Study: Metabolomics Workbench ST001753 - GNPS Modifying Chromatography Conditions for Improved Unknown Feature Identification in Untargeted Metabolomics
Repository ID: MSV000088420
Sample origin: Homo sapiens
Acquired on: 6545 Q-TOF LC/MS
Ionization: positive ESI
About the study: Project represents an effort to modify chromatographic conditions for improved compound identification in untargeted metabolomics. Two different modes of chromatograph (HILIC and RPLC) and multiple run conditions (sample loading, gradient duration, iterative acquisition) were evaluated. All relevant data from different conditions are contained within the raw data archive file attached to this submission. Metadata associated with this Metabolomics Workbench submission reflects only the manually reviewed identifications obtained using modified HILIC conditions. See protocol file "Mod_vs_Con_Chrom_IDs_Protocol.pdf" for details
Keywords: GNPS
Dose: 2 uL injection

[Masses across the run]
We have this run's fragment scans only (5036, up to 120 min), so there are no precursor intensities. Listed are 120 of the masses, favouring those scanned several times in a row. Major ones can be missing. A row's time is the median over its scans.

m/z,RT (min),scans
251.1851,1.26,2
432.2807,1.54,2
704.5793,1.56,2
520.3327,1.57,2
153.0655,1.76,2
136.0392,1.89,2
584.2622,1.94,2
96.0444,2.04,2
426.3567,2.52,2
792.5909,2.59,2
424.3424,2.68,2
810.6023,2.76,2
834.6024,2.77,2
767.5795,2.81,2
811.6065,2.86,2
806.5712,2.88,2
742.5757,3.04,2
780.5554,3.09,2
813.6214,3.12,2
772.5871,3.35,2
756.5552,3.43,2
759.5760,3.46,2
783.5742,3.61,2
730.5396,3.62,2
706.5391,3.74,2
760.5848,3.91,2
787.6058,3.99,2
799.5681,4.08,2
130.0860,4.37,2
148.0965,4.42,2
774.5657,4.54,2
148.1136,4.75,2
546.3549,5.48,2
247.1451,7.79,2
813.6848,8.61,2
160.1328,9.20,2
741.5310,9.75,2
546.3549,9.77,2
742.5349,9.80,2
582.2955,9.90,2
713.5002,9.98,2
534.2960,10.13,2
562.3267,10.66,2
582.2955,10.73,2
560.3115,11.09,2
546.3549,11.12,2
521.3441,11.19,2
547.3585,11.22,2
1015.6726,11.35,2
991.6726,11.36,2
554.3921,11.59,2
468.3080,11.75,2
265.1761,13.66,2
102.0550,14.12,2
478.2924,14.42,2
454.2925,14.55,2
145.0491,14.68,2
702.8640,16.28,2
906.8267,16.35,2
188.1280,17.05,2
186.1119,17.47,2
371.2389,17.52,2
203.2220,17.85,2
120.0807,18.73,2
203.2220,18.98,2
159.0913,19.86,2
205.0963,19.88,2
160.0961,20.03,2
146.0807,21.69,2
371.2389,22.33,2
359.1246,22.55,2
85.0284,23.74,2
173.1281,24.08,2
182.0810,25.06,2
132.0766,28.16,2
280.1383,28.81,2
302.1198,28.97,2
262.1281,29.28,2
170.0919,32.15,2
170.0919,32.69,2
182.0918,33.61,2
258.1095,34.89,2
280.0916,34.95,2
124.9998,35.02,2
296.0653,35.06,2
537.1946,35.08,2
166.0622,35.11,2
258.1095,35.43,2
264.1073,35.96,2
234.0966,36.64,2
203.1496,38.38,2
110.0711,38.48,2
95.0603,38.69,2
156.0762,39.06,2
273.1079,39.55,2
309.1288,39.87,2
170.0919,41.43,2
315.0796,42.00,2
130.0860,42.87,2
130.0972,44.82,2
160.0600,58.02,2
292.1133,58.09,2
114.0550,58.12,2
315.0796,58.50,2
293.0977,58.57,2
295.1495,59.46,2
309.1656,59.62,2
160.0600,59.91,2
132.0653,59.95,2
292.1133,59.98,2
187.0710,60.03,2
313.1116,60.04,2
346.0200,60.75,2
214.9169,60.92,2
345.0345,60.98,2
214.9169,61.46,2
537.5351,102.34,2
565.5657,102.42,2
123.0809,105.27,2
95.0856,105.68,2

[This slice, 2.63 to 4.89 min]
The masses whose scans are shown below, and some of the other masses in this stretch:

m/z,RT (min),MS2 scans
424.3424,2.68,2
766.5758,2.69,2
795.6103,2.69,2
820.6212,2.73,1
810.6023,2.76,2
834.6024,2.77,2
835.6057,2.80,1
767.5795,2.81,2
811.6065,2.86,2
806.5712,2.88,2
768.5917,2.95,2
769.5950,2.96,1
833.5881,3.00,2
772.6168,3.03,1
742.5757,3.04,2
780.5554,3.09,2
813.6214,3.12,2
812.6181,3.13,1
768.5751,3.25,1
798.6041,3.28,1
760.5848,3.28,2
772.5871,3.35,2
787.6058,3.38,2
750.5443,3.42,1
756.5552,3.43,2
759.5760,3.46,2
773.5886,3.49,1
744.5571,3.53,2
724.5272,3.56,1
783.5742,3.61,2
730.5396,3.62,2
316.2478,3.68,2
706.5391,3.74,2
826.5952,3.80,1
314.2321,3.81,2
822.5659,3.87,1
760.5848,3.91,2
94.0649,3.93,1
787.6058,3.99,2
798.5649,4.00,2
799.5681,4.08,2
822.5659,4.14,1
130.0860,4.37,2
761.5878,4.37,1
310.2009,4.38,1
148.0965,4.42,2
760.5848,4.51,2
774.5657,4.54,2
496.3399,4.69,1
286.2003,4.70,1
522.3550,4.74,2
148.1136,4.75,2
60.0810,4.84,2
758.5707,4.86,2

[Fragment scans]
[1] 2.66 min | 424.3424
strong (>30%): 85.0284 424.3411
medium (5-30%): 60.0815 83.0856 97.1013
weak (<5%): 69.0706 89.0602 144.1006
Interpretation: Ion formula C25H46NO4+; adduct and structure open. Estimated probability 1.00.

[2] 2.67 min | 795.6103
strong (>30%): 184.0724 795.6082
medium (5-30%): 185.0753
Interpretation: Likely the lipid PC O-38:5 (C46H84NO7P, [M+H]+). What was isolated is the M+1 isotope of that ion. Estimated probability 0.90.

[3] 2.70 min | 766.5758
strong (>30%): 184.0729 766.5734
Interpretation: Ion formula C44H81NO7P+; adduct and structure open. Estimated probability 0.99.

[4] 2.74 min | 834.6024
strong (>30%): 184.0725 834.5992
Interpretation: Lipid PC 40:6 (C48H84NO8P, [M+H]+); chains and positions are not fixed. Estimated probability 0.98.

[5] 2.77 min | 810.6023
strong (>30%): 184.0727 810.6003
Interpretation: Ion C46H85NO8P+, likely [M+H]+ of C46H84NO8P; structure open. Estimated probability 1.00. Likely class: Glycerophospholipids.

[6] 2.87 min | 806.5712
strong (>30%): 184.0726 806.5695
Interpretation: Lipid PC 38:6 (C46H80NO8P, [M+H]+); chains and positions are not fixed. Estimated probability 0.94.

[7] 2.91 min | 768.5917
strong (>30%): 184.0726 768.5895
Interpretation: Lipid PC O-36:4 (C44H82NO7P, [M+H]+); chains and positions are not fixed. Estimated probability 0.93.

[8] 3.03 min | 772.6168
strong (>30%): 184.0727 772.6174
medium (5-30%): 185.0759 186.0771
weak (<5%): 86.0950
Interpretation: [M+H]+ of PC O-36:2, C44H86NO7P (rule-based lipid annotation).

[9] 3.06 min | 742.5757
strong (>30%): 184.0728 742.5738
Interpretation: Ion C42H81NO7P+, likely [M+H]+ of C42H80NO7P; structure open. Estimated probability 0.97.

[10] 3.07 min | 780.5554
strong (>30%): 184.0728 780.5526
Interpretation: Ion C44H79NO8P+, likely [M+H]+ of C44H78NO8P; structure open. Estimated probability 1.00. Likely class: Glycerophospholipids.

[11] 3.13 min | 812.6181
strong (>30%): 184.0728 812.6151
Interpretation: Ion C46H87NO8P+, likely [M+H]+ of C46H86NO8P; structure open. Estimated probability 1.00. Likely class: Glycerophospholipids.

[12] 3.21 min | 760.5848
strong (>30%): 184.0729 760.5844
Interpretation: Likely the lipid PC 34:1 (C42H82NO8P, [M+H]+). Estimated probability 0.89.

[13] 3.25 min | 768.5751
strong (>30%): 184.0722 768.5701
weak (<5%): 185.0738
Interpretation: Ion formula probably C44H81NO7P+. What was isolated is the M+2 isotope of that ion. Estimated probability 0.54.

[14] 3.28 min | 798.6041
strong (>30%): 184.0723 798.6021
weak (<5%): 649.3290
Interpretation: Ion formula probably C45H85NO8P+. Estimated probability 0.89. Likely class: Glycerophospholipids.

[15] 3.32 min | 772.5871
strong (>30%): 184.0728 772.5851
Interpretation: Ion formula C43H83NO8P+; adduct and structure open. Estimated probability 1.00.

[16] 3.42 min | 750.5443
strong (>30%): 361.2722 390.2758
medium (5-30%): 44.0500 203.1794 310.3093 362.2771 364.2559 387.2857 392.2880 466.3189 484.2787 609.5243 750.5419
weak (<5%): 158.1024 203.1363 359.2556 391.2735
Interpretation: Ion C43H77NO7P+, likely [M+H]+ of C43H76NO7P; structure open. Estimated probability 0.93.

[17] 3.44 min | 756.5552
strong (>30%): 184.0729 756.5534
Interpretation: Ion C42H79NO8P+, likely [M+H]+ of C42H78NO8P; structure open. Estimated probability 0.98.

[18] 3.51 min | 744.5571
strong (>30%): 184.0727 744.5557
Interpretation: Ion formula C41H79NO8P+; adduct and structure open. Estimated probability 1.00.

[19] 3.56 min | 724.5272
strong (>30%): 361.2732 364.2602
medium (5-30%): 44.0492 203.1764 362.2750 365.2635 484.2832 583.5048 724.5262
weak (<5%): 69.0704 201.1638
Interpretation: Ion C41H75NO7P+, likely [M+H]+ of C41H74NO7P; structure open. Estimated probability 0.95.

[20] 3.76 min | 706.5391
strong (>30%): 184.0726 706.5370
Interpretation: Lipid PC 30:0 (C38H76NO8P, [M+H]+); chains and positions are not fixed. Estimated probability 0.90.

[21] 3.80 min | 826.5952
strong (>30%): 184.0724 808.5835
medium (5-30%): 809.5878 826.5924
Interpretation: Ion C46H85NO9P+, likely [M+H]+ of C46H84NO9P; structure open. Estimated probability 0.85.

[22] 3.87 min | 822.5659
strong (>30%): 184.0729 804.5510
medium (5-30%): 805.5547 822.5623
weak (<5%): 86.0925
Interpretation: Likely the lipid PC 38:6;O (C46H80NO9P, [M+H]+). Estimated probability 0.80.

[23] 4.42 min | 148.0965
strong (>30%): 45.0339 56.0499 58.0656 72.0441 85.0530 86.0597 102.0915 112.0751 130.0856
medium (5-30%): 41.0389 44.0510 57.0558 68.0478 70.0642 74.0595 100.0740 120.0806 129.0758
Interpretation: Ion formula C6H14NO3+; adduct and structure open. Estimated probability 1.00.

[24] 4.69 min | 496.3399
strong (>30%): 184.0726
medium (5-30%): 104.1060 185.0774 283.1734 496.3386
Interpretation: Assigned ions: 184.0726 C5H15NO4P+, 104.1060 C5H14NO+. LPC 16:0, C24H50NO7P, [M+H]+; lysophosphatidylcholine by its class-specific fragments.

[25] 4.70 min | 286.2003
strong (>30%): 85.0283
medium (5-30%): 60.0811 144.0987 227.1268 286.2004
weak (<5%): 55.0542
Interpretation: Ion formula C15H28NO4+; adduct and structure open. Estimated probability 1.00.

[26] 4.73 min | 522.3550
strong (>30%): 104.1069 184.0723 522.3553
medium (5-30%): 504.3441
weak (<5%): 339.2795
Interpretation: Assigned product ions: 184.0723 C5H15NO4P+, 104.1069 C5H14NO+. [M+H]+ of LPC 18:1, C26H52NO7P (rule-based lipid annotation).

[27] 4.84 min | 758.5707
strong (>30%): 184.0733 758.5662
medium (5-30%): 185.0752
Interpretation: [M+H]+ of PC 34:2, C42H80NO8P (rule-based lipid annotation).

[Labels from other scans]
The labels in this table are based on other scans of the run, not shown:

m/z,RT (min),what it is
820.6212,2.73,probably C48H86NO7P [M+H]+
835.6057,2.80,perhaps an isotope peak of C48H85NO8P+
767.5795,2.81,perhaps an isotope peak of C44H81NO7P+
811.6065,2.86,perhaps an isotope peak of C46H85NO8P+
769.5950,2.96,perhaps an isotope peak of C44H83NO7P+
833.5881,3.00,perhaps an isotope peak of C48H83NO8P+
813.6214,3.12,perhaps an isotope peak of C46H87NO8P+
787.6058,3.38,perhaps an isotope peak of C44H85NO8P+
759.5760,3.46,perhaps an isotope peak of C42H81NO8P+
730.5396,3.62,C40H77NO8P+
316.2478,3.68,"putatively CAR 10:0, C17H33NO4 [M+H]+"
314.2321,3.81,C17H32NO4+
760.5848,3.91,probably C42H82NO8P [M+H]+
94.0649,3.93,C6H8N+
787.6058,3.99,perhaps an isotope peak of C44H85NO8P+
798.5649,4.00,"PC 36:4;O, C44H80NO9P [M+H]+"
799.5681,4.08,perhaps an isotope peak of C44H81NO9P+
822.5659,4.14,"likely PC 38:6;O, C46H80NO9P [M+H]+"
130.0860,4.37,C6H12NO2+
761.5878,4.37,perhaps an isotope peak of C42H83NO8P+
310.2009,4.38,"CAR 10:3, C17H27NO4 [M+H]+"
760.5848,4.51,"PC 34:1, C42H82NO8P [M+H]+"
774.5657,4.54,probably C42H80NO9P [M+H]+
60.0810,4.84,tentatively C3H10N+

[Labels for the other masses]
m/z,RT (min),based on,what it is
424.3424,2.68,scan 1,C25H46NO4+
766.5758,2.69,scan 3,C44H81NO7P+
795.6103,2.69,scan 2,perhaps an isotope peak of C46H85NO7P+
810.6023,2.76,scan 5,probably C46H84NO8P [M+H]+
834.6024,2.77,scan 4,"PC 40:6, C48H84NO8P [M+H]+"
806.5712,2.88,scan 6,"PC 38:6, C46H80NO8P [M+H]+"
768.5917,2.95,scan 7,"PC O-36:4, C44H82NO7P [M+H]+"
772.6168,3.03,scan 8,"PC O-36:2, C44H86NO7P [M+H]+"
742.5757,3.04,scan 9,probably C42H80NO7P [M+H]+
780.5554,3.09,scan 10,probably C44H78NO8P [M+H]+
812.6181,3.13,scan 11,probably C46H86NO8P [M+H]+
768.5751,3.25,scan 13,perhaps an isotope peak of C44H81NO7P+
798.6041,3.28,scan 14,tentatively C45H85NO8P+
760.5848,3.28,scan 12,"likely PC 34:1, C42H82NO8P [M+H]+"
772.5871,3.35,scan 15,C43H83NO8P+
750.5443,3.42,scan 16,probably C43H76NO7P [M+H]+
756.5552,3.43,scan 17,probably C42H78NO8P [M+H]+
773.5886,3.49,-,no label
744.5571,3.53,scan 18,C41H79NO8P+
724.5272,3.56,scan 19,probably C41H74NO7P [M+H]+
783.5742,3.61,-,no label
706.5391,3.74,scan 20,"PC 30:0, C38H76NO8P [M+H]+"
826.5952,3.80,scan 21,probably C46H84NO9P [M+H]+
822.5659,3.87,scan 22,"likely PC 38:6;O, C46H80NO9P [M+H]+"
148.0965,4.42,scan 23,C6H14NO3+
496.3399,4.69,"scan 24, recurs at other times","LPC 16:0, C24H50NO7P [M+H]+ (perhaps background, or a peak's tail)"
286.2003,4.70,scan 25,C15H28NO4+
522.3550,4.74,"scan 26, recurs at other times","LPC 18:1, C26H52NO7P [M+H]+ (perhaps background, or a peak's tail)"
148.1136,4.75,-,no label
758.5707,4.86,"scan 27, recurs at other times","PC 34:2, C42H80NO8P [M+H]+ (perhaps background, or a peak's tail)"